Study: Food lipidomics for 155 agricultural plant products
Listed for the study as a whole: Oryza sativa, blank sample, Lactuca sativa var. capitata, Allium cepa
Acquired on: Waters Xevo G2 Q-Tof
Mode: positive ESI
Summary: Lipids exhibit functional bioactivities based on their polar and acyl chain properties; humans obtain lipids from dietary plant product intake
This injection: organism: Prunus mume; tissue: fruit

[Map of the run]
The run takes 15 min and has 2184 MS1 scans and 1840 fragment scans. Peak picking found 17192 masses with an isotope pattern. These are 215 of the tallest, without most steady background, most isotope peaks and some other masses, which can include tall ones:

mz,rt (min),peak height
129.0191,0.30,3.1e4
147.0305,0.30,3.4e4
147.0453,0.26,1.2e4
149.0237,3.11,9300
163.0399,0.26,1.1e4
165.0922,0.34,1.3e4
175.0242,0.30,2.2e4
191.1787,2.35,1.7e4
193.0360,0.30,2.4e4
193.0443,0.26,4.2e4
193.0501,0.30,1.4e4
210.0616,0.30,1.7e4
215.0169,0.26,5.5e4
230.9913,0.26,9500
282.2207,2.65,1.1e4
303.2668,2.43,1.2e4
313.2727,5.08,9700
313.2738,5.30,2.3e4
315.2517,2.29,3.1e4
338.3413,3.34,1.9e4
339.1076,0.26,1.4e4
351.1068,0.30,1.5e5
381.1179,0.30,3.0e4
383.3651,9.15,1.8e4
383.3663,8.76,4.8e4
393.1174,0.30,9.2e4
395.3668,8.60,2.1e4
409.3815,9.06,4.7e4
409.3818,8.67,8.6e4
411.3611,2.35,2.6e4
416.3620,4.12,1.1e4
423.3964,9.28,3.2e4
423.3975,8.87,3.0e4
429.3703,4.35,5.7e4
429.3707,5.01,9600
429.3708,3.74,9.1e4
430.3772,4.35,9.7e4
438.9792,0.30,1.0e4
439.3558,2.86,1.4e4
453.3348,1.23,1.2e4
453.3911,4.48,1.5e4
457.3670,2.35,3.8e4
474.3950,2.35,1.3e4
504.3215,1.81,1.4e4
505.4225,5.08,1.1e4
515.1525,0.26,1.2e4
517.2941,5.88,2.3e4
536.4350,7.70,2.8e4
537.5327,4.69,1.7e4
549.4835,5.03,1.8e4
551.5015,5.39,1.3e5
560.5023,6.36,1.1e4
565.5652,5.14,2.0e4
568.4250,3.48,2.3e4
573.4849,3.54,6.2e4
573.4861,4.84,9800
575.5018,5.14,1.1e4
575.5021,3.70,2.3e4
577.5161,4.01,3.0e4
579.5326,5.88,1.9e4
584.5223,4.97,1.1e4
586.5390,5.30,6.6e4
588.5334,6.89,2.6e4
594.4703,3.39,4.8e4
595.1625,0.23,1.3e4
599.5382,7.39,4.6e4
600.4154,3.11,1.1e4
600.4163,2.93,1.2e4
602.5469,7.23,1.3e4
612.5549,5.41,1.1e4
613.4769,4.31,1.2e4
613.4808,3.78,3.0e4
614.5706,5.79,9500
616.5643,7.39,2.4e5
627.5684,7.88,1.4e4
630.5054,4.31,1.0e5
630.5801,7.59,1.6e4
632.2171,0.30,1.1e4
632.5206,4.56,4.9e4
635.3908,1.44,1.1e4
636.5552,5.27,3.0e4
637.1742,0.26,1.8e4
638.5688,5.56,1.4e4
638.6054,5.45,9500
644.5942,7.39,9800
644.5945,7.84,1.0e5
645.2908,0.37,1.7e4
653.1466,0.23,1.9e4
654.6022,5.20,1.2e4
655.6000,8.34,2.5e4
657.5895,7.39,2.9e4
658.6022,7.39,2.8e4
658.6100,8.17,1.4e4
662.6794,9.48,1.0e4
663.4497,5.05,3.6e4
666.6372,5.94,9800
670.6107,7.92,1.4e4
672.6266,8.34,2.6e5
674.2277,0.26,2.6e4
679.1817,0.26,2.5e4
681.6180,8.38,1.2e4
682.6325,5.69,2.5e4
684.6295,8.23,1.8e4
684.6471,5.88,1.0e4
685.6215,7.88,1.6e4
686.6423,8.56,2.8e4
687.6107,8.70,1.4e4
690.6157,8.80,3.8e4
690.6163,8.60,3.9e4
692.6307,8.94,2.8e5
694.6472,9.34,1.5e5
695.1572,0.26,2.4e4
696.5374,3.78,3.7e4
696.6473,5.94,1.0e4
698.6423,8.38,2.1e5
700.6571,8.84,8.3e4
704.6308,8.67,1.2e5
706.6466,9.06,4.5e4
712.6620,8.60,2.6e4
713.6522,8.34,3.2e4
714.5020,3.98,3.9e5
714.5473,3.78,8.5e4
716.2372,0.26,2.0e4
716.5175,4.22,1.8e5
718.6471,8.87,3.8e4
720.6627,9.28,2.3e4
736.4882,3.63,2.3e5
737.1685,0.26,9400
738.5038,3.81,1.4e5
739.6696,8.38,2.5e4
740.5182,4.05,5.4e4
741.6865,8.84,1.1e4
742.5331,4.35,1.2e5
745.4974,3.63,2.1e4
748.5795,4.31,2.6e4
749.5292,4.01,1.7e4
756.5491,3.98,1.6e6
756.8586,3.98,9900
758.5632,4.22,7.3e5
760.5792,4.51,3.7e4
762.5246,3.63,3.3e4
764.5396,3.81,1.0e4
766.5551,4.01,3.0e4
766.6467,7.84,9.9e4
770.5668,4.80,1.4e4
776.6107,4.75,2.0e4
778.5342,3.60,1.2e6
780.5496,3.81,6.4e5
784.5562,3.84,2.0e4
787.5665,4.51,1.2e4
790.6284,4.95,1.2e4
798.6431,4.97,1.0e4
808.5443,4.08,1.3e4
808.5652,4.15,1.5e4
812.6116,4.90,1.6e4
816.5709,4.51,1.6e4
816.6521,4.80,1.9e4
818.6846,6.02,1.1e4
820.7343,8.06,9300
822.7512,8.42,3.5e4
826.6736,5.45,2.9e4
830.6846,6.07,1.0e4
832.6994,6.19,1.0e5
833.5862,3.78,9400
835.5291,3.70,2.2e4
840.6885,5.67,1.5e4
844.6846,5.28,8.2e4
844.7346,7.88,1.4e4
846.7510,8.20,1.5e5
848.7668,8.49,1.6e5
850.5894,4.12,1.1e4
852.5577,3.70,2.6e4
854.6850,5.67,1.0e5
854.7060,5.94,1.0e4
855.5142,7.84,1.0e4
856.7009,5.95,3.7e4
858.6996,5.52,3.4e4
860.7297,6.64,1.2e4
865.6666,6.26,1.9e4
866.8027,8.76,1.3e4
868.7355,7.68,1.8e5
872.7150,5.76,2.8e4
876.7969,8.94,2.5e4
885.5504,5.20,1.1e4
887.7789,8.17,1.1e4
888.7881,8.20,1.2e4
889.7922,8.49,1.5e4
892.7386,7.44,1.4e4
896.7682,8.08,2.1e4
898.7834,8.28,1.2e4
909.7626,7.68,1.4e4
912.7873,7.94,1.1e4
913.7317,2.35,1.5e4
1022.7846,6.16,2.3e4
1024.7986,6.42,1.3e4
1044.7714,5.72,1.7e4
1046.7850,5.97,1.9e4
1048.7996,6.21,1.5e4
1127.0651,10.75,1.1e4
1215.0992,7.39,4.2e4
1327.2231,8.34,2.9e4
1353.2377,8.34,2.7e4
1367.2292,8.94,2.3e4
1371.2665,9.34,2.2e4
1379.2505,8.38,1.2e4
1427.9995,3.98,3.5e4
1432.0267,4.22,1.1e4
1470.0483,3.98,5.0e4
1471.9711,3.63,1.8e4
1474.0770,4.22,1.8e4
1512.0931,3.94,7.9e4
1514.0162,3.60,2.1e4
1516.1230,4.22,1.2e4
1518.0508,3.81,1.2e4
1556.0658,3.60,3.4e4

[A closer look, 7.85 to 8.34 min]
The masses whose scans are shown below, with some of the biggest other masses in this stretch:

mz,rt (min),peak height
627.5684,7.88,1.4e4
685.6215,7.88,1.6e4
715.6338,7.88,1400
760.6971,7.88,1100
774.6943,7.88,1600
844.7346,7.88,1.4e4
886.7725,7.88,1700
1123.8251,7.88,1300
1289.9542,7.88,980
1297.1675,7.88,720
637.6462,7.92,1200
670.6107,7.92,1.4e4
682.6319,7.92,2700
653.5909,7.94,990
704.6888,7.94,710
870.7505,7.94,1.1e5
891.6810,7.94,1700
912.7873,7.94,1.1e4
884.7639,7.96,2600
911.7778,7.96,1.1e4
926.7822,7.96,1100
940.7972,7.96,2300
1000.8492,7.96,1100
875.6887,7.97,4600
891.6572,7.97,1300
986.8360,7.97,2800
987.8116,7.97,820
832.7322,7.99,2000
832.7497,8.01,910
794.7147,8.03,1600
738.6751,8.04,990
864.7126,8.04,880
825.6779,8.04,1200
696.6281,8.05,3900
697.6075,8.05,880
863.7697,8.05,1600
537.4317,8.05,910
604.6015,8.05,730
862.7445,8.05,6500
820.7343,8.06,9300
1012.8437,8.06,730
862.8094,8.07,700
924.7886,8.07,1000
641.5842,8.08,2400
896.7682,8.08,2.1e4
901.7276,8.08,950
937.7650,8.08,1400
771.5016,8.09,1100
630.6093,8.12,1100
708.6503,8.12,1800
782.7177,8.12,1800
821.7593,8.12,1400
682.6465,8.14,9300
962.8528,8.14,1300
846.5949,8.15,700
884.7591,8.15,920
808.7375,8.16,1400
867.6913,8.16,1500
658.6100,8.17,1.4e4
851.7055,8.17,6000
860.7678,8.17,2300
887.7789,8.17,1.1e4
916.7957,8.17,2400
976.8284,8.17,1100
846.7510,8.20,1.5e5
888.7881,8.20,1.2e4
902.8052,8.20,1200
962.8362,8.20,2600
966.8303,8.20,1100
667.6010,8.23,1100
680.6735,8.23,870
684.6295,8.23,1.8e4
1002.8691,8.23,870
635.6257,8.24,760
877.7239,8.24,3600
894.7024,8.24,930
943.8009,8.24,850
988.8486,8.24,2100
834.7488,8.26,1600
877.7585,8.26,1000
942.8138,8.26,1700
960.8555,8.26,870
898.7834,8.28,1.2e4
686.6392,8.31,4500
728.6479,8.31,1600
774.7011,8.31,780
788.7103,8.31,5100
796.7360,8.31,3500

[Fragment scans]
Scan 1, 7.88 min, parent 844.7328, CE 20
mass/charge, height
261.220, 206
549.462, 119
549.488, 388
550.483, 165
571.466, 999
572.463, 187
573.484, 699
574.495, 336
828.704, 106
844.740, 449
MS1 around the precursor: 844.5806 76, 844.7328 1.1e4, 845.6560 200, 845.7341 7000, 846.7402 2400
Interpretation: The ion is C53H98NO6+.

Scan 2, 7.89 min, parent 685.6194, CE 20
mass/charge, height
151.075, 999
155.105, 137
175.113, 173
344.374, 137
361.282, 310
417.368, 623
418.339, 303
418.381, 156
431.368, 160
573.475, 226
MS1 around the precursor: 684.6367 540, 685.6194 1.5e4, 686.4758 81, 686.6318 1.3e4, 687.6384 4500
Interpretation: The ion is C44H81N2O3+. This ion alone may not settle the call. Some main peaks are unassigned, so the spectrum may be mixed.

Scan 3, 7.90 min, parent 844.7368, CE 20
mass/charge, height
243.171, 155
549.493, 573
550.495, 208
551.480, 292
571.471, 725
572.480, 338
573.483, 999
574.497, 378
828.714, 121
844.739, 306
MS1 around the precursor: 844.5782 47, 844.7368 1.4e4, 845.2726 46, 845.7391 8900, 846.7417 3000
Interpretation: The ion is C53H98NO6+. This scan alone may not settle the call.

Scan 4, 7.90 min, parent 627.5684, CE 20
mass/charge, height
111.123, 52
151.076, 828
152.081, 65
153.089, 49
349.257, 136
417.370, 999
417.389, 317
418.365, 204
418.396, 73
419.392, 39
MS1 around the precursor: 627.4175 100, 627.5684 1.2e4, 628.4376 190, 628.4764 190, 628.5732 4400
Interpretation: Best ion formula, uncertain: C42H75O3+.

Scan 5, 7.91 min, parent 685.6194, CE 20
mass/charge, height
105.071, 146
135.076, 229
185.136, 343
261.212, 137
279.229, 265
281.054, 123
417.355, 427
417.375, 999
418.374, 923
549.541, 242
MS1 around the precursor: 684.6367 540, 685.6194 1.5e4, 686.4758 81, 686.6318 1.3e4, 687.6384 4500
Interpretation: The ion is C44H81N2O3+. This ion alone may not settle the call.

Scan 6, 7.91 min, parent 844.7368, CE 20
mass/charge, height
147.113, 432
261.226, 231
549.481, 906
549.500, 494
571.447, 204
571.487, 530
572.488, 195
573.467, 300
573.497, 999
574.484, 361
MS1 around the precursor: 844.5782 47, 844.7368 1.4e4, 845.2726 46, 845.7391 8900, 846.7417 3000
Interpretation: The ion is C53H98NO6+.

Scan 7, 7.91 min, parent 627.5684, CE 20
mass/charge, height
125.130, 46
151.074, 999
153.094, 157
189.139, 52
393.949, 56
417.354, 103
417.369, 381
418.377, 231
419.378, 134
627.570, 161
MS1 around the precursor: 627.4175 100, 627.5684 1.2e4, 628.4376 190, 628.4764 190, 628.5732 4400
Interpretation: The ion is C42H75O3+. This ion alone may not settle the call.

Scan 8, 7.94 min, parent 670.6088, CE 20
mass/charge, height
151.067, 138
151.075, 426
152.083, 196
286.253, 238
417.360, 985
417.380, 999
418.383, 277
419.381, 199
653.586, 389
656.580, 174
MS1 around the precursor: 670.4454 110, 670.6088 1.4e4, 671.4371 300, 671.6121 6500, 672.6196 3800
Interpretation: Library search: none. Formula candidates: C39H80N3O5+, score 0.23. Losses from the precursor: NH3 to 653.586.

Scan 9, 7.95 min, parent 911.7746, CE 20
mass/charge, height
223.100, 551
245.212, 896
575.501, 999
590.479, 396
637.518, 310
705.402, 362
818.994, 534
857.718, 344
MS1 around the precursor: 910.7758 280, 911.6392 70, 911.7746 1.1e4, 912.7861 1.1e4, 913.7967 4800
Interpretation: Best ion formula, uncertain: C57H103N2O6+. This ion alone may not settle the call. Estimated probability 0.83.
Peaks: 590.479: C36H64NO5+; 245.212: C14H29O3+; 223.100: C15H13NO+•

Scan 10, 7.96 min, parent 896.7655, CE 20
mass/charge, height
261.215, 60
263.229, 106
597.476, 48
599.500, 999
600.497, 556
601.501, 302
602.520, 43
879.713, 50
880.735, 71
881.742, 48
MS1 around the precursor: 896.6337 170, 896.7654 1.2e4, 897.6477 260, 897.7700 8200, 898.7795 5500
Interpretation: The ion is C57H102NO6+. This scan alone may not settle the call.

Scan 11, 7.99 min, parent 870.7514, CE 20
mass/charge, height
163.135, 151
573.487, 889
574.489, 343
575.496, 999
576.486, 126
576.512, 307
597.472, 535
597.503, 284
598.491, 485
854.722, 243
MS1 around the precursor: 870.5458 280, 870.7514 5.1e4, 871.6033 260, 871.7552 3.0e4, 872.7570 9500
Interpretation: The ion is C55H100NO6+. Estimated probability 0.95. Likely class: Glycerolipids. This scan alone may not settle the call.
Peaks: 854.722: C54H96NO6+ (loss of CH4); 597.472: C38H63NO4+•; 576.512: C37H68O4+•; 573.487: C37H65O4+; 163.135: C11H17N+•

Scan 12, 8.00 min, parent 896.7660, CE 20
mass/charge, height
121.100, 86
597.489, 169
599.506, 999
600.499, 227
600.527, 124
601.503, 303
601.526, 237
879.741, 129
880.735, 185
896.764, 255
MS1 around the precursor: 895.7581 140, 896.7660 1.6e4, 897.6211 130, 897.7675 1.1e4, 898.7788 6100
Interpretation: The ion is C57H102NO6+. Estimated probability 0.97. Likely class: Glycerolipids. This scan alone may not settle the call.
Peaks: 896.764: C57H102NO6+ (precursor); 880.735: C56H98NO6+ (loss of CH4); 879.741: C57H99O6+ (loss of NH3); 601.503: C38H67NO4+•; 600.499: C38H66NO4+; 599.506: C39H67O4+; 597.489: C39H65O4+

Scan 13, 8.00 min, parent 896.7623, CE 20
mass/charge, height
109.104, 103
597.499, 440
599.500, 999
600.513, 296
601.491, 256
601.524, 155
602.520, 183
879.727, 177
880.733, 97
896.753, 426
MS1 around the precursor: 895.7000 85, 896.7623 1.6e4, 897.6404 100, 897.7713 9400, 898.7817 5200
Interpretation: The ion is C57H102NO6+. This scan alone may not settle the call.

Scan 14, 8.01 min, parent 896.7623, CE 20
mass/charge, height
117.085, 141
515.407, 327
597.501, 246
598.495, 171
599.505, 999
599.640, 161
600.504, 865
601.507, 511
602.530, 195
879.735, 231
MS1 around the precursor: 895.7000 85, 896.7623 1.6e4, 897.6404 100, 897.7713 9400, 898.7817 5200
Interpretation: The ion is C57H102NO6+. This scan alone may not settle the call.

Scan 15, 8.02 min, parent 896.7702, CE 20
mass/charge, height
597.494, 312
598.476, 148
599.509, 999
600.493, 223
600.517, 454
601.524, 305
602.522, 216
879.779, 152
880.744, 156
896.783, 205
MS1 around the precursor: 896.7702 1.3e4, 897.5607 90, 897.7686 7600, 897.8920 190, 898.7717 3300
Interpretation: The ion is C57H102NO6+. This scan alone may not settle the call. Estimated probability 0.96.
Peaks: 600.517: C35H70NO6+

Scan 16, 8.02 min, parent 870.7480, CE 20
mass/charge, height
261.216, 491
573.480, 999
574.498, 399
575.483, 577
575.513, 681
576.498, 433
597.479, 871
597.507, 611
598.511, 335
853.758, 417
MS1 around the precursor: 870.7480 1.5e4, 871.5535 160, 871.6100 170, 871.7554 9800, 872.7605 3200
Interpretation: The ion is C55H100NO6+. This scan alone may not settle the call.

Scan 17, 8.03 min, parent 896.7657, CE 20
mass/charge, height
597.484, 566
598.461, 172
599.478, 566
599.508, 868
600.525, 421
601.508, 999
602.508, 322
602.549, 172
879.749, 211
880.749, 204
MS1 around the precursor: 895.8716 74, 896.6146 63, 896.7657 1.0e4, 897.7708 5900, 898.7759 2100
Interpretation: The ion is C57H102NO6+. This scan alone may not settle the call.

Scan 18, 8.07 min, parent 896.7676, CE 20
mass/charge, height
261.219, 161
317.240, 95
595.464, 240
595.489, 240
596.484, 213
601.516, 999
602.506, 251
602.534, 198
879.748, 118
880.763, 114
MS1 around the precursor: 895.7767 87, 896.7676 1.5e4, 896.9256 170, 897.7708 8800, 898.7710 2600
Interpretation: Ion C57H102NO6+, likely [M+NH4]+ of C57H98O6; structure open. Estimated probability 0.92. Likely class: Glycerolipids. This scan alone may not settle the call.
Peaks: 879.748: C57H99O6+ (loss of NH3); 602.534: C35H72NO6+; 601.516: C39H69O4+

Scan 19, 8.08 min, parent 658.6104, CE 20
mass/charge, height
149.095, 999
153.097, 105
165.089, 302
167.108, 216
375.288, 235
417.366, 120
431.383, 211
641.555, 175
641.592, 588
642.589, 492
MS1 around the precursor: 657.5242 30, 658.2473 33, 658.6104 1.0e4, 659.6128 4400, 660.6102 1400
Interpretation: Best ion formula, uncertain: C43H80NO3+. This ion alone may not settle the call.

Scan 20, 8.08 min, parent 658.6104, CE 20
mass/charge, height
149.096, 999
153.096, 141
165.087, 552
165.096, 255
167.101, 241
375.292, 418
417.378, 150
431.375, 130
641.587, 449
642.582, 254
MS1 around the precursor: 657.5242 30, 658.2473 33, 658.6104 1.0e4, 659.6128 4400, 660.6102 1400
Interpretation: Best ion formula, uncertain: C43H80NO3+.

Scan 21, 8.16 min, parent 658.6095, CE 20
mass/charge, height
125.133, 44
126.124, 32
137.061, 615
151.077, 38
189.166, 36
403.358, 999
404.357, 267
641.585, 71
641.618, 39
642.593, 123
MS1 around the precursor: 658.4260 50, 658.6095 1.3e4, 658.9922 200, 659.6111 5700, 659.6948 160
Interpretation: Ion C43H80NO3+, likely [M+NH4]+ of C43H76O3; structure open. This scan alone may not settle the call. Estimated probability 0.91.
Peaks: 642.593: C43H78O3+•; 641.585: C43H77O3+ (loss of NH3); 403.358: C27H47O2+; 125.133: C9H17+
Candidates for C43H76O3 [M+NH4]+, with the chance of each: CCCCCCCCCCCCCC(=O)Oc1c(C)c(C)c2c(c1C)CCC(C)(CCCC(C)CCCC(C)CCCC(C)C)O2, p=0.25; CCCCCCCCCCCCCCCCC1(C)CCc2c(C)c(OC(=O)CCCCCCCCCCCCC)c(C)c(C)c2O1, p=0.18; none of these, p=0.57

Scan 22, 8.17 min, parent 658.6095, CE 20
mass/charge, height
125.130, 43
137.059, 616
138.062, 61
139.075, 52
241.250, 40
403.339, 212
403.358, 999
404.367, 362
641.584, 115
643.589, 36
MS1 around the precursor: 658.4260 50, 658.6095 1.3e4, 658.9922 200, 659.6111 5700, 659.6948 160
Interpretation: Ion C43H80NO3+, likely [M+NH4]+ of C43H76O3; structure open. This scan alone may not settle the call. Estimated probability 0.91.
Peaks: 641.584: C43H77O3+ (loss of NH3); 404.367: C27H48O2+•; 403.358: C27H47O2+; 139.075: C8H11O2+; 137.059: C8H9O2+
Candidates for C43H76O3 [M+NH4]+, with the chance of each: CCCCCCCCCCCCCC(=O)Oc1c(C)c(C)c2c(c1C)CCC(C)(CCCC(C)CCCC(C)CCCC(C)C)O2, p=0.25; CCCCCCCCCCCCCCCCC1(C)CCc2c(C)c(OC(=O)CCCCCCCCCCCCC)c(C)c(C)c2O1, p=0.18; none of these, p=0.57

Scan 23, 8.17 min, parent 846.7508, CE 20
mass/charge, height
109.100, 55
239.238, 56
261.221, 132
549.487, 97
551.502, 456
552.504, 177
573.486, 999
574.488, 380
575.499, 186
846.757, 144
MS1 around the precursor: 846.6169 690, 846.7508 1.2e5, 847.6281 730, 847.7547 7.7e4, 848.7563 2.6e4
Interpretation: [M+NH4]+ of TG 50:3, C53H96O6 (rule-based lipid annotation).
Peaks: 846.757: C53H100NO6+ (precursor); 573.486: C37H65O4+; 551.502: C35H67O4+; 549.487: C35H65O4+; 261.221: C18H29O+; 109.100: C8H13+

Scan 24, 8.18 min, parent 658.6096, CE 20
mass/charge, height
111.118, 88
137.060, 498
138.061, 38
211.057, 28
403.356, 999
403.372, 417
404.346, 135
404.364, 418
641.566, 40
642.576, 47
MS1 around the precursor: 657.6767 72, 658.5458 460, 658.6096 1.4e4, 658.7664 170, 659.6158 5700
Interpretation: Ion C43H80NO3+, likely [M+NH4]+ of C43H76O3; structure open. This scan alone may not settle the call. Estimated probability 0.93.
Peaks: 404.364: C27H48O2+•; 403.356: C27H47O2+; 137.060: C8H9O2+
Candidates for C43H76O3 [M+NH4]+, with the chance of each: CCCCCCCCCCCCCC(=O)Oc1c(C)c(C)c2c(c1C)CCC(C)(CCCC(C)CCCC(C)CCCC(C)C)O2, p=0.37; CCCCCCCCCCCCCCCCC1(C)CCc2c(C)c(OC(=O)CCCCCCCCCCCCC)c(C)c(C)c2O1, p=0.24; none of these, p=0.39

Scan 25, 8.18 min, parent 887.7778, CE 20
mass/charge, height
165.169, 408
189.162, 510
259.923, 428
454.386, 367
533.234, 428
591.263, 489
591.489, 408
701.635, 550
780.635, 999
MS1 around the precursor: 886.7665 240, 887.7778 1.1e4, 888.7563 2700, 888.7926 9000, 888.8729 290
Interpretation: The ion is C55H103N2O6+. This ion alone may not settle the call. Some main peaks are unassigned, so the spectrum may be mixed.

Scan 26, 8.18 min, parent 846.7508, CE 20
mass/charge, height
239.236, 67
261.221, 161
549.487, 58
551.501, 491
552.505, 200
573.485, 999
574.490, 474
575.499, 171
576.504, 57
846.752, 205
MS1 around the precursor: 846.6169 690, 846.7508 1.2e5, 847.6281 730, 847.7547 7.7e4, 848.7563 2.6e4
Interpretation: Level 3: TG 50:3 | C53H96O6 | [M+NH4]+.
Peaks: 846.752: C53H100NO6+ (precursor); 573.485: C37H65O4+; 551.501: C35H67O4+; 549.487: C35H65O4+; 261.221: C18H29O+; 239.236: C16H31O+

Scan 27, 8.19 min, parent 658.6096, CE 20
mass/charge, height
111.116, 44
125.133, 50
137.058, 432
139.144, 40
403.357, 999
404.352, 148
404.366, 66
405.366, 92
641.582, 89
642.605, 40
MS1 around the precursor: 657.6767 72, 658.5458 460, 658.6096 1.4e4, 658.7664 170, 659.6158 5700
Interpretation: Ion C43H80NO3+, likely [M+NH4]+ of C43H76O3; structure open. This scan alone may not settle the call. Estimated probability 0.91.
Peaks: 404.352: C26H46NO2+; 403.357: C27H47O2+; 125.133: C9H17+
Candidates for C43H76O3 [M+NH4]+, with the chance of each: CCCCCCCCCCCCCC(=O)Oc1c(C)c(C)c2c(c1C)CCC(C)(CCCC(C)CCCC(C)CCCC(C)C)O2, p=0.25; CCCCCCCCCCCCCCCCC1(C)CCc2c(C)c(OC(=O)CCCCCCCCCCCCC)c(C)c(C)c2O1, p=0.18; none of these, p=0.57

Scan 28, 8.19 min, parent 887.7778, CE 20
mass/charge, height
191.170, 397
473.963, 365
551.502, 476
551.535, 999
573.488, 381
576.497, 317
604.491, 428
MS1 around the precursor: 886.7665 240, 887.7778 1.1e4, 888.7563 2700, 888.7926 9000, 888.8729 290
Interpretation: The ion is C55H103N2O6+. This ion alone may not settle the call.

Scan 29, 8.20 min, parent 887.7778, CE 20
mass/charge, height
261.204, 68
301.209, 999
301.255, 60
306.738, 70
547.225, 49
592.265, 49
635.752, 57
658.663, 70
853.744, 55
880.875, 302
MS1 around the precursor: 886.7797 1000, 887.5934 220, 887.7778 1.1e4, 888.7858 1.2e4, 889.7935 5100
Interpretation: The ion is C55H103N2O6+. This ion alone may not settle the call. Some main peaks are unassigned, so the spectrum may be mixed.

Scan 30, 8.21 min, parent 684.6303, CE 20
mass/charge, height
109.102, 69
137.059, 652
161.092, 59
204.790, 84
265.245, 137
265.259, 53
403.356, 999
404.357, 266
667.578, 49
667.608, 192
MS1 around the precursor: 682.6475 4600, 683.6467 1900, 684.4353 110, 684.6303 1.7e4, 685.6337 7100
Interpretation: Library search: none. No formula scored well. Losses from the precursor: NH3 to 667.608. By mass alone: 161.092 C6H13N2O3+, 109.102 C8H13+.

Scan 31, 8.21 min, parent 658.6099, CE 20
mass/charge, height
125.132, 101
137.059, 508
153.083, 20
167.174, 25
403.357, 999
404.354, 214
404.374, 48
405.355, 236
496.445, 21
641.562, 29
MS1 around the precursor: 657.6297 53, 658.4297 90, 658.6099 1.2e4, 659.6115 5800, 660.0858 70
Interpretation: The ion is C43H80NO3+. This scan alone may not settle the call. Estimated probability 0.98.
Peaks: 404.354: C26H46NO2+; 403.357: C27H47O2+; 137.059: C8H9O2+; 125.132: C9H17+

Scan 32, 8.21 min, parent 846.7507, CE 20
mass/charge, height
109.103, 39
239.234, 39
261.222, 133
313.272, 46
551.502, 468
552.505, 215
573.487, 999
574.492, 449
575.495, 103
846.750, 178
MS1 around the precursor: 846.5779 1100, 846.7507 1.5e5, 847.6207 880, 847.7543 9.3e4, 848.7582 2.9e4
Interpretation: Lipid: TG 50:3 (C53H96O6, [M+NH4]+). Sum composition; the individual chains are not resolved.
Peaks: 846.750: C53H100NO6+ (precursor); 573.487: C37H65O4+; 551.502: C35H67O4+; 261.222: C18H29O+

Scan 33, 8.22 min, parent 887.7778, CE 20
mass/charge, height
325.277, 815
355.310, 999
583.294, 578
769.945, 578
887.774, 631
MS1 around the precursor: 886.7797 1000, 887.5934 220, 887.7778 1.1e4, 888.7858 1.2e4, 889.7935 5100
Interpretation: Best ion formula, uncertain: C55H103N2O6+. This ion alone may not settle the call. Estimated probability 0.82.
Peaks: 887.774: C55H103N2O6+ (precursor); 355.310: C24H39N2+; 325.277: C23H35N+•

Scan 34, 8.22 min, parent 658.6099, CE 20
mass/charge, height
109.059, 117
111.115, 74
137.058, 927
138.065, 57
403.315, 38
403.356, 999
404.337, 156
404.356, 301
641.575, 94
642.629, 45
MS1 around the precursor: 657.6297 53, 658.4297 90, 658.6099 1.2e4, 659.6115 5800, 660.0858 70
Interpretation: The ion is C43H80NO3+. This scan alone may not settle the call.

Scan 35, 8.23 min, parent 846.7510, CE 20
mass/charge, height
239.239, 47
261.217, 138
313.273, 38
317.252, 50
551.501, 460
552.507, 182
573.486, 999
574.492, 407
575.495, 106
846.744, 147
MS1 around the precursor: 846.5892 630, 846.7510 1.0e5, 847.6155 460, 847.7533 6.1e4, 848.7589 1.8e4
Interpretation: Level 3: TG 50:3 | C53H96O6 | [M+NH4]+. Sum composition; the individual chains are not resolved.
Peaks: 573.486: C37H65O4+; 551.501: C35H67O4+

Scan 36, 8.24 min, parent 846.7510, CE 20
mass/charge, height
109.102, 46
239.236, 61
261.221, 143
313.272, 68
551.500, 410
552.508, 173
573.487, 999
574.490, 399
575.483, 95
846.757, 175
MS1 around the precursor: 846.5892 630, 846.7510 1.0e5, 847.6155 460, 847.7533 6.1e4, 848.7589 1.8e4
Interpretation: [M+NH4]+ of TG 50:3, C53H96O6 (rule-based lipid annotation). Only the total of carbons and double bonds is known.
Peaks: 846.757: C53H100NO6+ (precursor); 573.487: C37H65O4+; 261.221: C18H29O+; 239.236: C16H31O+; 109.102: C8H13+

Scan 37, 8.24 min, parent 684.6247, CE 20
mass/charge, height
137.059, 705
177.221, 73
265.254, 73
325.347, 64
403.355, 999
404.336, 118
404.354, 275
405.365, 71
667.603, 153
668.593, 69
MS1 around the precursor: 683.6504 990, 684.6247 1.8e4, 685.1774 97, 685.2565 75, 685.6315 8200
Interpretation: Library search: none. Formula candidates: C45H82NO3+, score 0.81. Top candidate: [M+NH4]+ of C45H78O3. If C45H82NO3+: fragment formulas: 667.603 C45H79O3+, 404.354 C26H46NO2+, 403.355 C27H47O2+, 325.347 C22H45O+, 137.059 C8H9O2+. Losses from the precursor: NH3 to 667.603.

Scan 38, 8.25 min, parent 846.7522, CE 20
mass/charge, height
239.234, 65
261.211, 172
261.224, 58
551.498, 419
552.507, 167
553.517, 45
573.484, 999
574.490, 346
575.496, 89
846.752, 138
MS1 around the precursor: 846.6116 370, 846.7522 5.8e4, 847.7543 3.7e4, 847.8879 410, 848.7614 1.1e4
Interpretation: The ion is C53H100NO6+. This scan alone may not settle the call.

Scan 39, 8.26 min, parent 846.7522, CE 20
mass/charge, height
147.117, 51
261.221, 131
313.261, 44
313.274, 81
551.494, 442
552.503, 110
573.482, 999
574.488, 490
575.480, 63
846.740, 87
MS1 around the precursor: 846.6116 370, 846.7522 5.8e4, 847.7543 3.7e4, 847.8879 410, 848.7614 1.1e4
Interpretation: The ion is C53H100NO6+. This scan alone may not settle the call.

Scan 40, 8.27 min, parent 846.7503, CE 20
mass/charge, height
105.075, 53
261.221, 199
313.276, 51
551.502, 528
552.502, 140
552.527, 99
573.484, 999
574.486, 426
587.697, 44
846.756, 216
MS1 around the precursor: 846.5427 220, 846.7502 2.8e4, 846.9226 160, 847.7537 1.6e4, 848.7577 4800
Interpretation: The ion is C53H100NO6+. This scan alone may not settle the call. Estimated probability 0.96.
Peaks: 846.756: C53H100NO6+ (precursor); 551.502: C35H67O4+; 261.221: C18H29O+

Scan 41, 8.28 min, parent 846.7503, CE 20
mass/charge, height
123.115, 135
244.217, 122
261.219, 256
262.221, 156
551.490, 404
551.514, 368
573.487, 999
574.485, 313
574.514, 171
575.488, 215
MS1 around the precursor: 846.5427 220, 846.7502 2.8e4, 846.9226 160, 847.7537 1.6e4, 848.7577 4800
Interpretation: The ion is C53H100NO6+. Estimated probability 0.96. Likely class: Glycerolipids.
Peaks: 575.488: C36H65NO4+•; 574.485: C36H64NO4+; 573.487: C37H65O4+; 244.217: C18H28+•

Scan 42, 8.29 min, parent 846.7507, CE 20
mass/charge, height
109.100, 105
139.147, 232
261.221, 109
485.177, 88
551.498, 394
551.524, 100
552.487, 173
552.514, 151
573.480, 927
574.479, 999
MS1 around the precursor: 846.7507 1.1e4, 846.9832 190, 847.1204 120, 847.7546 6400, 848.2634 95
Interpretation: The ion is C53H100NO6+. This scan alone may not settle the call.

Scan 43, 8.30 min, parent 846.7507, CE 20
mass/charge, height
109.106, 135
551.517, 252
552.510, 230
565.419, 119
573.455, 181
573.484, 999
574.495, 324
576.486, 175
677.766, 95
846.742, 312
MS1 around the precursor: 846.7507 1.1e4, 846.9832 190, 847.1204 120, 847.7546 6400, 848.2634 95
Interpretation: The ion is C53H100NO6+. This scan alone may not settle the call.

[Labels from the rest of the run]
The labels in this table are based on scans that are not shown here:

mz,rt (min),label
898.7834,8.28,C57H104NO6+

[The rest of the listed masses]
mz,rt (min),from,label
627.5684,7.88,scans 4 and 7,tentatively C42H75O3+
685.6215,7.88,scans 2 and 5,probably C44H81N2O3+ (the spectrum may be mixed)
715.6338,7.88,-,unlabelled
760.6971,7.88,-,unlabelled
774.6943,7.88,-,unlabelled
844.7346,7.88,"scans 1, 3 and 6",probably C53H98NO6+
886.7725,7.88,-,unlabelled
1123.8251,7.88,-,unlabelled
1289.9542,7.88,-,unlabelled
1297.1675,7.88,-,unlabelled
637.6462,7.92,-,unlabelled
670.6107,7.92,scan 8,unlabelled
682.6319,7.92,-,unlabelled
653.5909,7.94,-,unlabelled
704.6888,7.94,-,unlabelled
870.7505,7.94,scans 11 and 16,probably C55H100NO6+
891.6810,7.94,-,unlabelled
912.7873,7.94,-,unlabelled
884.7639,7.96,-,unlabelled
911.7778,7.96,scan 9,tentatively C57H103N2O6+
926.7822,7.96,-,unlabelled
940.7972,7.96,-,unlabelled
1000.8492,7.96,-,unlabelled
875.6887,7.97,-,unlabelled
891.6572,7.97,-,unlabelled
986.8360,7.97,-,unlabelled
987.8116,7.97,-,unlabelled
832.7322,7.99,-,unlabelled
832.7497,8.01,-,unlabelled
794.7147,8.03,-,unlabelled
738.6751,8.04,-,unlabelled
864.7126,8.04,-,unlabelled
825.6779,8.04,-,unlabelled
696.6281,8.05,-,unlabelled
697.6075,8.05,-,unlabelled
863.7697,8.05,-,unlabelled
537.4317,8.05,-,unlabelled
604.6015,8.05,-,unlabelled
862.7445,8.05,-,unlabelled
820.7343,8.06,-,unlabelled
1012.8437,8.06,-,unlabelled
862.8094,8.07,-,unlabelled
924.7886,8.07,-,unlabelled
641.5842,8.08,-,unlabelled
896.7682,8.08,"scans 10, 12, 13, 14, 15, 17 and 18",probably C57H98O6 [M+NH4]+
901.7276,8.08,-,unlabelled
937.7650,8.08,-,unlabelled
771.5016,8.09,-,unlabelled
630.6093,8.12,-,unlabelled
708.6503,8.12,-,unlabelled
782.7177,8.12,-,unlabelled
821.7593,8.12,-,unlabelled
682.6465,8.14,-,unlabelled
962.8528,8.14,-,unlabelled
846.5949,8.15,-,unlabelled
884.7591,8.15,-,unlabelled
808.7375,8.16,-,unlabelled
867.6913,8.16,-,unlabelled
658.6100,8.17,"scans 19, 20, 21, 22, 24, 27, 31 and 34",probably C43H76O3 [M+NH4]+
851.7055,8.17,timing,probably [M+Na]+ of the molecule that gives 846.7510 (TG 50:3)
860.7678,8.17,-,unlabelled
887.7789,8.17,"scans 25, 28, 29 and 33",probably C55H103N2O6+ (the spectrum may be mixed)
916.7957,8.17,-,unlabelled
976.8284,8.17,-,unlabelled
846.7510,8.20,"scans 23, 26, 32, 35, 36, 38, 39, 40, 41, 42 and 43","TG 50:3, C53H96O6 [M+NH4]+"
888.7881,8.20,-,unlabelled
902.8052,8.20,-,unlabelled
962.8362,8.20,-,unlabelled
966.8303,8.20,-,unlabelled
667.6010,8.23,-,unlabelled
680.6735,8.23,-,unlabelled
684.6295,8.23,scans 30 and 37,unlabelled
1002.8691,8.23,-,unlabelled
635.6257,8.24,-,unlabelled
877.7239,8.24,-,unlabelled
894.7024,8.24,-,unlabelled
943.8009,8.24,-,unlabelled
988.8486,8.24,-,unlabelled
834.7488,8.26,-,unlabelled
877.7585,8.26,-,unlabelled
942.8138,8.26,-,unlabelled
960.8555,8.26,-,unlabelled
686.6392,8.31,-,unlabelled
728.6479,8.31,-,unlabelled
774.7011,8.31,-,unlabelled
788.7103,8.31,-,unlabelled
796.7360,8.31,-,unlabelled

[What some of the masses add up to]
- At 8.20 min, 2 masses probably come from one molecule, TG 50:3 (C53H96O6): 846.7510 [M+NH4]+ and 851.7055 [M+Na]+.